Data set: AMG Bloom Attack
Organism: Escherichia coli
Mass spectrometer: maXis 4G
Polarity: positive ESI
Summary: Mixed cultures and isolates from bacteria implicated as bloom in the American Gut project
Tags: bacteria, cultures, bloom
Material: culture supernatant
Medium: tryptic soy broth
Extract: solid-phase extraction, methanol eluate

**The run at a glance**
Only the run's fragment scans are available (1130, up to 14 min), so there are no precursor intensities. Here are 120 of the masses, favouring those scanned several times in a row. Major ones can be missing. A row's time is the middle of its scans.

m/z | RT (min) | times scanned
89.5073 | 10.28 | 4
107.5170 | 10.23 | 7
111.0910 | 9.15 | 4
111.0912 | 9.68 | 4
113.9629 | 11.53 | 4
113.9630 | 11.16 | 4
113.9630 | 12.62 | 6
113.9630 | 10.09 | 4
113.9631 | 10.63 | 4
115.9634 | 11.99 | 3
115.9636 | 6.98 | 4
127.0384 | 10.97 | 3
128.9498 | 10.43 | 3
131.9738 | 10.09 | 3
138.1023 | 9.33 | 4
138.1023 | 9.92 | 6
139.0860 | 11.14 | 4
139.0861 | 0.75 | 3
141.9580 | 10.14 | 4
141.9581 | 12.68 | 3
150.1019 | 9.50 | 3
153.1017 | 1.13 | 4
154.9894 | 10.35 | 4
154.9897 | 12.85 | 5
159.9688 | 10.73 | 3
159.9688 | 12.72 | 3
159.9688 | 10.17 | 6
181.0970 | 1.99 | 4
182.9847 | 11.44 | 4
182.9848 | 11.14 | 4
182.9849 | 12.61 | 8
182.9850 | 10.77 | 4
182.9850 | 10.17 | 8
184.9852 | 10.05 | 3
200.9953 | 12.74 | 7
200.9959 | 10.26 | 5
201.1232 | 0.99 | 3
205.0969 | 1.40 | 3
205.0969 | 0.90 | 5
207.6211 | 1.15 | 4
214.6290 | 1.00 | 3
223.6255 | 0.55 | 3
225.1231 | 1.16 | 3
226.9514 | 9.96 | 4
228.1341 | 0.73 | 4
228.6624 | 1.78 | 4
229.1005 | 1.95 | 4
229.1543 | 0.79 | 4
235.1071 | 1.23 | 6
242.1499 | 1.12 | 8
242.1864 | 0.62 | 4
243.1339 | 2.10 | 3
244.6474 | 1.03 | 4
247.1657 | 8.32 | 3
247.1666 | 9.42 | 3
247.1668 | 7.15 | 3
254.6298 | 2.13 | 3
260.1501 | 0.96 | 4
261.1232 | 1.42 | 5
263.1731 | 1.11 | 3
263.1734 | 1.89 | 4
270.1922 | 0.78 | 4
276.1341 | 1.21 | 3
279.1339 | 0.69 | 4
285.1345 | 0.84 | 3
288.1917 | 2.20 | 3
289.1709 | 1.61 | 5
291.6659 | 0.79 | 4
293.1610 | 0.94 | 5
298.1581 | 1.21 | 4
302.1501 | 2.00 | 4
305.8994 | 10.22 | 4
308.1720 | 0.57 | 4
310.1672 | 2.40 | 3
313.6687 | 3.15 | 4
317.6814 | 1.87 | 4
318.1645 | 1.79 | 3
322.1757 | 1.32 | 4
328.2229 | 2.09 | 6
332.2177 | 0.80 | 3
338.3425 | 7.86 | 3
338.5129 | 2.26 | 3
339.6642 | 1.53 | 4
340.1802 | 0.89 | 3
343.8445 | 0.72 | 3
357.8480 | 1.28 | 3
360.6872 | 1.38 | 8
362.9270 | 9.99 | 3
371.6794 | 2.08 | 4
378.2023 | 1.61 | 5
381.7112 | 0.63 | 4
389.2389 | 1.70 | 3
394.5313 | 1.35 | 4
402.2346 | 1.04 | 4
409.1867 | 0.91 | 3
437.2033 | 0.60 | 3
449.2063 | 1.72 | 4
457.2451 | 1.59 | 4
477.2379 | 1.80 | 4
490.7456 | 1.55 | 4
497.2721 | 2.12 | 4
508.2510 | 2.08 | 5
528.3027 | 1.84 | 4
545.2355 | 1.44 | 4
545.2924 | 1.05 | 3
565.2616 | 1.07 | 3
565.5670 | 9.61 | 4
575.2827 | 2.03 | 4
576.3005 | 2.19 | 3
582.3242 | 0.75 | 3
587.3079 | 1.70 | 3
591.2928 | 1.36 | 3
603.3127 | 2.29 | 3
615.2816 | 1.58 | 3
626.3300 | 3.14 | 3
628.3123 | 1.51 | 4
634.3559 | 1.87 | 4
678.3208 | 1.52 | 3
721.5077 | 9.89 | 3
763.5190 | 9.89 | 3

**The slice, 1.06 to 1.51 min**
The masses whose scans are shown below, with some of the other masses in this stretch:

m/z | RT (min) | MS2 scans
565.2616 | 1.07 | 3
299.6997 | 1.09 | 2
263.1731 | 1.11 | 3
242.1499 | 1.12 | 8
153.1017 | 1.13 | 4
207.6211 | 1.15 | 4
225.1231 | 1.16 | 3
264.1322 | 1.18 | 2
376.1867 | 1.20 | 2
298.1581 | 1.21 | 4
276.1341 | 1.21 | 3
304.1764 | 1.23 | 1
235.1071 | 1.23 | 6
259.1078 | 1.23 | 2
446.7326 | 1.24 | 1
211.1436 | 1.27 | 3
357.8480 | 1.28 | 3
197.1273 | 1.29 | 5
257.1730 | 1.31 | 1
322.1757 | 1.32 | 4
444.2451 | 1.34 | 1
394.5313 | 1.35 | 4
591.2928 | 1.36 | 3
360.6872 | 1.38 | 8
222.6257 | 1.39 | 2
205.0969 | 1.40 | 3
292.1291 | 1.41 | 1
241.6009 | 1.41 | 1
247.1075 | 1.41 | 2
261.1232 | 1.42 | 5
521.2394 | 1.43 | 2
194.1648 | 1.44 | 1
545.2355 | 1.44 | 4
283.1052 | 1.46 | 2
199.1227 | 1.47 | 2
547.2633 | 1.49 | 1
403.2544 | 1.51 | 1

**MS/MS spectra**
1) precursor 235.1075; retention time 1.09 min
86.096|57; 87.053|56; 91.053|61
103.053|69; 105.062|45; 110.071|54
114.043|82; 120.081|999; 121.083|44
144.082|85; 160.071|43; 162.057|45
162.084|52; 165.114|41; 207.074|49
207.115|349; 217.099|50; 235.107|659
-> Likely formula C12H14N2O3 ([M+H]+, ion C12H15N2O3+). Likely class: Carboxylic acids and derivatives.
Peaks: 235.107: C12H15N2O3+ (precursor); 207.074: C10H11N2O3+ (C2H4 lost); 120.081: C8H10N+; 103.053: C8H7+; 91.053: C7H7+
Chance of each structure for C12H14N2O3 [M+H]+: CYCLO(-PHE-SER), O=C1NC(Cc2ccccc2)C(=O)NC1CO (0.14); 2-[[(2S)-2-amino-3-phenylpropanoyl]amino]prop-2-enoic acid, C=C(NC(=O)C(N)Cc1ccccc1)C(=O)O (in silico) (0.03); none of these (0.83)

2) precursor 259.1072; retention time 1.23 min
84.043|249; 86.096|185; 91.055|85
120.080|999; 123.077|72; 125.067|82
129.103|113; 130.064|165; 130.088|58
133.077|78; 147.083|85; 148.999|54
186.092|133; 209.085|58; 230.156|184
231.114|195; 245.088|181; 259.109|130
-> Likely formula C14H14N2O3 ([M+H]+, ion C14H15N2O3+). This scan alone may not settle the call.
Peaks: 259.109: C14H15N2O3+ (precursor); 231.114: C13H15N2O2+ (CO lost); 186.092: C12H12NO+ (C2H3NO2 lost); 133.077: C8H9N2+; 130.064: C9H8N+; 120.080: C8H10N+; 91.055: C7H7+; 84.043: C4H6NO+

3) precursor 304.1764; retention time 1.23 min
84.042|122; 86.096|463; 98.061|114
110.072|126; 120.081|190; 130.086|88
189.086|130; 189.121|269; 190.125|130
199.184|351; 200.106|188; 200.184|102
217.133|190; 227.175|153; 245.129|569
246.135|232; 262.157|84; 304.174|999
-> [M+H]+ of C15H21N5O2; a weak lead is N=C(N)NCCCC1NC(=O)C(Cc2ccccc2)NC1=O or something close to it. This scan alone may not settle the call.
Peaks: 304.174: C15H22N5O2+ (precursor); 246.135: C12H16N5O+ (C3H6O lost); 245.129: C14H17N2O2+ (CH5N3 lost); 217.133: C13H17N2O+ (C2H5N3O lost); 200.106: C13H14NO+; 130.086: C6H12NO2+; 120.081: C8H10N+; 110.072: C5H8N3+; 98.061: C5H8NO+; 86.096: C5H12N+

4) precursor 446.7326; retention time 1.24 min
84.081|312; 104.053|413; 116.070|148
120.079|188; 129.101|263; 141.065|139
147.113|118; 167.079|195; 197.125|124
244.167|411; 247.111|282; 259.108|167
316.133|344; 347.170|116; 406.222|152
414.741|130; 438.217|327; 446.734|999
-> By mass alone: 116.070 C5H10NO2+, 84.081 C5H10N+.

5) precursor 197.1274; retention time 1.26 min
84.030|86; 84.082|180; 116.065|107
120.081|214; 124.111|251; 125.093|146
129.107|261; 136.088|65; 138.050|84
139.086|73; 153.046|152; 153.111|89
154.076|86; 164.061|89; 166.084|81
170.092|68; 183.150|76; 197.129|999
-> Best ion formula, uncertain: C10H17N2O2+. This scan alone may not settle the call.

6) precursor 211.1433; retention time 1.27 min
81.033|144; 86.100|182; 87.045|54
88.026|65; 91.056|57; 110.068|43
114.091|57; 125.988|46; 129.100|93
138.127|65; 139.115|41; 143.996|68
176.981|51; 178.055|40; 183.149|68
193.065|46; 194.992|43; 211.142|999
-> Composition C11H19N2O2+; not identified further. This scan alone may not settle the call.

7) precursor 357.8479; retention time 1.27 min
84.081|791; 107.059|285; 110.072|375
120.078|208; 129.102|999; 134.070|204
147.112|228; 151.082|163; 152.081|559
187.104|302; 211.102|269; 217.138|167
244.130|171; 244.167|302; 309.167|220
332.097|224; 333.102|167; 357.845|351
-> By mass alone: 84.081 C5H10N+.

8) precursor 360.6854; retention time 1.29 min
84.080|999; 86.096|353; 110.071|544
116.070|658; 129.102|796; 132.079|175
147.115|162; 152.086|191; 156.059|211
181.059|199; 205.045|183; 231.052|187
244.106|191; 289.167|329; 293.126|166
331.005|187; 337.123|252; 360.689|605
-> By mass alone: 116.070 C5H10NO2+, 86.096 C5H12N+, 84.080 C5H10N+.

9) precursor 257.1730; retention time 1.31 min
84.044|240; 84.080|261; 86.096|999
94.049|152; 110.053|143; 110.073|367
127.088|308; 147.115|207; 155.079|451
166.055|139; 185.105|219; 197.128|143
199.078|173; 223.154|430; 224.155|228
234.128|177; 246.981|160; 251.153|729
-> By mass alone: 86.096 C5H12N+, 84.080 C5H10N+.

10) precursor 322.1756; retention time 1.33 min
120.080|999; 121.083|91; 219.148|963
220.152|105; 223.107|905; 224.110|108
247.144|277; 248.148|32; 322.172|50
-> [M+H]+ of C16H23N3O4; probably Val-Phe-Gly, CC(C)C(N)C(=O)NC(Cc1ccccc1)C(=O)NCC(=O)O or a near isomer. Likely class: Polypeptides.
Peaks: 322.172: C16H24N3O4+ (precursor); 247.144: C14H19N2O2+ (C2H5NO2 lost); 223.107: C11H15N2O3+ (C5H9NO lost); 219.148: C13H19N2O+; 120.080: C8H10N+

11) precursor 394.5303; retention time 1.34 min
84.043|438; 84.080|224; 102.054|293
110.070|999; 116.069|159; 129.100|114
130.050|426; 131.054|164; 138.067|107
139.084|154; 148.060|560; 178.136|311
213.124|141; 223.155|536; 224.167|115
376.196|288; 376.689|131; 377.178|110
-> By mass alone: 116.069 C5H10NO2+, 102.054 C4H8NO2+, 84.080 C5H10N+.

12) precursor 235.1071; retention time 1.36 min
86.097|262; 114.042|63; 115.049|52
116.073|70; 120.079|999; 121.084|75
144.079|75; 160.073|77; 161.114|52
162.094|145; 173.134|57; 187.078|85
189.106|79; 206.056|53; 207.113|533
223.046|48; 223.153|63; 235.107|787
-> [M+H]+ of C12H14N2O3; a weak lead is CYCLO(-PHE-SER), O=C1NC(Cc2ccccc2)C(=O)NC1CO or something close to it. Likely class: Carboxylic acids and derivatives.
Peaks: 235.107: C12H15N2O3+ (precursor); 207.113: C11H15N2O2+ (CO lost); 120.079: C8H10N+; 115.049: C4H7N2O2+

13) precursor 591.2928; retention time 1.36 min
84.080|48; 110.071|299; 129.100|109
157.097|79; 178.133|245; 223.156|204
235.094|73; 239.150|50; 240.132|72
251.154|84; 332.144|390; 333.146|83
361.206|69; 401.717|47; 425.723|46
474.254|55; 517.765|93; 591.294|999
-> By mass alone: 84.080 C5H10N+.

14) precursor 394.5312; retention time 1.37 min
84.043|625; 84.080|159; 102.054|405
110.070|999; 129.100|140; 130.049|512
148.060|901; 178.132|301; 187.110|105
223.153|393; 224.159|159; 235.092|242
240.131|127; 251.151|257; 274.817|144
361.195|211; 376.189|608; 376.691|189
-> By mass alone: 102.054 C4H8NO2+, 84.080 C5H10N+.

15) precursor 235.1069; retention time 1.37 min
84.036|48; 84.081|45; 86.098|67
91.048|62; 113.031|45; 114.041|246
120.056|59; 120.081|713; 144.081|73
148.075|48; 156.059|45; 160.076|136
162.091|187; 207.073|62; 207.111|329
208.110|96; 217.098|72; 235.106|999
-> Likely formula C12H14N2O3 ([M+H]+, ion C12H15N2O3+).
Peaks: 235.106: C12H15N2O3+ (precursor); 217.098: C12H13N2O2+ (H2O lost); 207.111: C11H15N2O2+ (CO lost); 162.091: C10H12NO+ (C2H3NO2 lost); 160.076: C10H10NO+ (C2H5NO2 lost); 148.075: C9H10NO+ (C3H5NO2 lost); 144.081: C10H10N+ (C2H5NO3 lost); 120.081: C8H10N+; 84.081: C5H10N+
Chance of each structure for C12H14N2O3 [M+H]+: CYCLO(-PHE-SER), O=C1NC(Cc2ccccc2)C(=O)NC1CO (0.14); none of these (0.86)

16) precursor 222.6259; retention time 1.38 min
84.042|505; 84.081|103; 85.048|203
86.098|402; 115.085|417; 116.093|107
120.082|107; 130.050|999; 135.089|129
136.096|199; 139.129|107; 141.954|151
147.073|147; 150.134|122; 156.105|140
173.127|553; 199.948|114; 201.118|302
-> No confident match or formula.

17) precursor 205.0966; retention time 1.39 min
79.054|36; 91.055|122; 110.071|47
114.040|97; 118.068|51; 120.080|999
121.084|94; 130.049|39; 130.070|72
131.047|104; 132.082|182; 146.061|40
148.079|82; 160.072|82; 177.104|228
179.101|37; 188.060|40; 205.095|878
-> Likely formula C11H12N2O2 ([M+H]+, ion C11H13N2O2+). This scan alone may not settle the call.
Peaks: 205.095: C11H13N2O2+ (precursor); 146.061: C9H8NO+ (C2H5NO lost); 132.082: C9H10N+ (C2H3NO2 lost); 120.080: C8H10N+ (C3H3NO2 lost); 91.055: C7H7+
Chance of each structure for C11H12N2O2 [M+H]+: O=C1CNC(=O)C(Cc2ccccc2)N1 (0.38); 5-benzyl-1,3-diazinane-4,6-dione, O=C1NCNC(=O)C1Cc1ccccc1 (0.03); none of these (0.59)

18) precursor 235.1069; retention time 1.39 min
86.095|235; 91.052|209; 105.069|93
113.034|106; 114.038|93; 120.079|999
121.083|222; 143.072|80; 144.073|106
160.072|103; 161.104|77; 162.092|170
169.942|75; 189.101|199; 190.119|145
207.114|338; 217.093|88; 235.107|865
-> [M+H]+ of C12H14N2O3; a weak lead is CYCLO(-PHE-SER), O=C1NC(Cc2ccccc2)C(=O)NC1CO or something close to it. Likely class: Carboxylic acids and derivatives.
Peaks: 235.107: C12H15N2O3+ (precursor); 207.114: C11H15N2O2+ (CO lost); 189.101: C11H13N2O+ (CH2O2 lost); 162.092: C10H12NO+ (C2H3NO2 lost); 120.079: C8H10N+; 113.034: C4H5N2O2+; 105.069: C8H9+

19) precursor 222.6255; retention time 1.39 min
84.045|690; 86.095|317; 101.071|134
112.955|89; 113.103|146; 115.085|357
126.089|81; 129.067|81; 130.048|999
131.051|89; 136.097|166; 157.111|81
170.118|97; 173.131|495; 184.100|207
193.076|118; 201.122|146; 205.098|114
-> No annotation.

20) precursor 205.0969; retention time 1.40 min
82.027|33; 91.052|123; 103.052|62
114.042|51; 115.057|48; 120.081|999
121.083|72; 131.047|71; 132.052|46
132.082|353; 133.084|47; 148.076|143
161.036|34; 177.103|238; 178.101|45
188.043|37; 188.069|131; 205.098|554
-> [M+H]+ of C11H12N2O2; a weak lead is O=C1CNC(=O)C(Cc2ccccc2)N1 or something close to it. Likely class: Carboxylic acids and derivatives.
Peaks: 205.098: C11H13N2O2+ (precursor); 188.069: C11H10NO2+ (NH3 lost); 177.103: C10H13N2O+ (CO lost); 148.076: C9H10NO+ (C2H3NO lost); 120.081: C8H10N+ (C3H3NO2 lost); 103.052: C8H7+; 91.052: C7H7+

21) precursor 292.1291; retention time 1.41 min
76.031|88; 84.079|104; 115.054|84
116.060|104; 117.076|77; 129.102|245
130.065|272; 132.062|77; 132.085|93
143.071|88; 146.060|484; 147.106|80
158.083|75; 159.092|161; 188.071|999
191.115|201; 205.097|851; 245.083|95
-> Best ion formula, uncertain: C14H18N3O4+.
Peaks: 205.097: C11H13N2O2+ (C3H5NO2 lost); 188.071: C11H10NO2+; 159.092: C10H11N2+; 146.060: C9H8NO+; 143.071: C7H11O3+; 130.065: C9H8N+; 129.102: C6H13N2O+; 115.054: C9H7+
Chance of each structure for C14H17N3O4 [M+H]+: NC(CO)C(=O)NC(Cc1c[nH]c2ccccc12)C(=O)O (0.15); NC(COC(=O)C(N)Cc1c[nH]c2ccccc12)C(=O)O (0.06); none of these (0.79)

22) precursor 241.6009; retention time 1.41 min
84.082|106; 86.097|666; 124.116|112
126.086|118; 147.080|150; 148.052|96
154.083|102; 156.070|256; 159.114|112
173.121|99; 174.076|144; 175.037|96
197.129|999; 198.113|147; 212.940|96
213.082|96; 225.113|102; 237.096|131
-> Unassigned.

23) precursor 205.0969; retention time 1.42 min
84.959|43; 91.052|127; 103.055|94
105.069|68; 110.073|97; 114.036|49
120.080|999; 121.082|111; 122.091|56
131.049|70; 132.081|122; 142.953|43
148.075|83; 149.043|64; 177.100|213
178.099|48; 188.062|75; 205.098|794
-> Likely formula C11H12N2O2 ([M+H]+, ion C11H13N2O2+). This scan alone may not settle the call.
Peaks: 205.098: C11H13N2O2+ (precursor); 148.075: C9H10NO+ (C2H3NO lost); 132.081: C9H10N+ (C2H3NO2 lost); 131.049: C9H7O+ (C2H6N2O lost); 120.080: C8H10N+ (C3H3NO2 lost); 105.069: C8H9+; 103.055: C8H7+
Chance of each structure for C11H12N2O2 [M+H]+: O=C1CNC(=O)C(Cc2ccccc2)N1 (0.38); 5-benzyl-1,3-diazinane-4,6-dione, O=C1NCNC(=O)C1Cc1ccccc1 (0.03); none of these (0.59)

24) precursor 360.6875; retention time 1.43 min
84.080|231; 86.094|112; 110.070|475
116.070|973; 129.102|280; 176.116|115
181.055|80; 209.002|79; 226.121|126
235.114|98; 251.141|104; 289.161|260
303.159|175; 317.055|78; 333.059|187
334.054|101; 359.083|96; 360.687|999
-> By mass alone: 116.070 C5H10NO2+, 84.080 C5H10N+.

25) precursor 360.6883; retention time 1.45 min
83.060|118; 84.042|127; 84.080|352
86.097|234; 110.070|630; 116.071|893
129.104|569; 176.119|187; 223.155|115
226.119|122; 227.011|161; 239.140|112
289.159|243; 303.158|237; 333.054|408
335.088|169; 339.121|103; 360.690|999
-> By mass alone: 129.104 C6H13N2O+, 116.071 C5H10NO2+, 86.097 C5H12N+, 84.080 C5H10N+.

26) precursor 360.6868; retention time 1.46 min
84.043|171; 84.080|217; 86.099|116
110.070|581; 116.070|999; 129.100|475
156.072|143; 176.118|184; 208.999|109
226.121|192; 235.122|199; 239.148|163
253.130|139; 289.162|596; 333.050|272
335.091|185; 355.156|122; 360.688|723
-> By mass alone: 116.070 C5H10NO2+, 84.080 C5H10N+.

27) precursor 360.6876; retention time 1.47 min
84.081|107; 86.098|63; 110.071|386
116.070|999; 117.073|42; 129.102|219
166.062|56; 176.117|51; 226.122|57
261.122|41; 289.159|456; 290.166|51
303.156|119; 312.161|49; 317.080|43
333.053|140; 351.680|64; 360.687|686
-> By mass alone: 116.070 C5H10NO2+, 86.098 C5H12N+, 84.081 C5H10N+.

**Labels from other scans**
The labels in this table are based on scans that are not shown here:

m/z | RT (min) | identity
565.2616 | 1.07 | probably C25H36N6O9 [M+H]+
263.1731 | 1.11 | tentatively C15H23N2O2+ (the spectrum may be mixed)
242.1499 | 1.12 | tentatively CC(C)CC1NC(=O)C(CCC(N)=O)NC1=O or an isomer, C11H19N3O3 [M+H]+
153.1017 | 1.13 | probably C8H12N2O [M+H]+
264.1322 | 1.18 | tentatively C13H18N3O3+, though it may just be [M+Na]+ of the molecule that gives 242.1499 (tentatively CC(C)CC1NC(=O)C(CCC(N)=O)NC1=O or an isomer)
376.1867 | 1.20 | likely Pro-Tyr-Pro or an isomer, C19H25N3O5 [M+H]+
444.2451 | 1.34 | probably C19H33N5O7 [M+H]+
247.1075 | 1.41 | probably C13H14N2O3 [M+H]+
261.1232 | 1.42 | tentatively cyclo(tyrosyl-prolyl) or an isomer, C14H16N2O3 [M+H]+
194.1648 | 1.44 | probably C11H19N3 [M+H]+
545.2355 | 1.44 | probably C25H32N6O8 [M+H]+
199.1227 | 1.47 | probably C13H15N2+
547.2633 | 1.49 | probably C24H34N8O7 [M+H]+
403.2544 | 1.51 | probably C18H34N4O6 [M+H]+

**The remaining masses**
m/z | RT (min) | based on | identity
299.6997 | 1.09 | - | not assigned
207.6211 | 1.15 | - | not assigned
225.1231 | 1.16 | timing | probably [M+H-NH3]+ of the molecule that gives 242.1499 (tentatively CC(C)CC1NC(=O)C(CCC(N)=O)NC1=O or an isomer)
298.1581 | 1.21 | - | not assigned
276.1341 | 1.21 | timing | probably [M+NH4]+ of the molecule that gives 259.1078 (C14H14N2O3)
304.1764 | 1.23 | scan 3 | tentatively N=C(N)NCCCC1NC(=O)C(Cc2ccccc2)NC1=O or an isomer, C15H21N5O2 [M+H]+
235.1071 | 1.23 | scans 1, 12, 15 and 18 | tentatively CYCLO(-PHE-SER) or an isomer, C12H14N2O3 [M+H]+
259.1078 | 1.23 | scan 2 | probably C14H14N2O3 [M+H]+
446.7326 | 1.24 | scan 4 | not assigned
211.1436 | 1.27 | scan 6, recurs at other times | probably C11H19N2O2+ (perhaps background, or a peak's tail)
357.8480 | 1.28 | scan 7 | not assigned
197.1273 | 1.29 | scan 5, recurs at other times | tentatively C10H17N2O2+ (perhaps background, or a peak's tail)
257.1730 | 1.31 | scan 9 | not assigned
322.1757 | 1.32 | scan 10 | likely Val-Phe-Gly or an isomer, C16H23N3O4 [M+H]+
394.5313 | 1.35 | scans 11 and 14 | not assigned
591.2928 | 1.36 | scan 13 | not assigned
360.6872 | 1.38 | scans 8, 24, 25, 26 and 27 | not assigned
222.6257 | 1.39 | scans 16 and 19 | not assigned
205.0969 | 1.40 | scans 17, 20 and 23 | tentatively O=C1CNC(=O)C(Cc2ccccc2)N1 or an isomer, C11H12N2O2 [M+H]+
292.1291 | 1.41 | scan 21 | tentatively C14H18N3O4+
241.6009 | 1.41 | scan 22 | not assigned
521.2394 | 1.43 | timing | probably [2M+H]+ of the molecule that gives 261.1232 (tentatively cyclo(tyrosyl-prolyl) or an isomer)
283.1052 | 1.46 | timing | probably [M+Na]+ of the molecule that gives 261.1232 (tentatively cyclo(tyrosyl-prolyl) or an isomer)

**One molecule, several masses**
- At 1.12 min, 2 masses probably come from one molecule, tentatively CC(C)CC1NC(=O)C(CCC(N)=O)NC1=O or an isomer (C11H19N3O3): 242.1499 [M+H]+ and 225.1231 [M+H-NH3]+.
- At 1.23 min, 2 masses probably come from one molecule, C14H14N2O3: 259.1078 [M+H]+ and 276.1341 [M+NH4]+.
- At 1.42 min, 3 masses probably come from one molecule, tentatively cyclo(tyrosyl-prolyl) or an isomer (C14H16N2O3): 261.1232 [M+H]+, 283.1052 [M+Na]+ and 521.2394 [2M+H]+.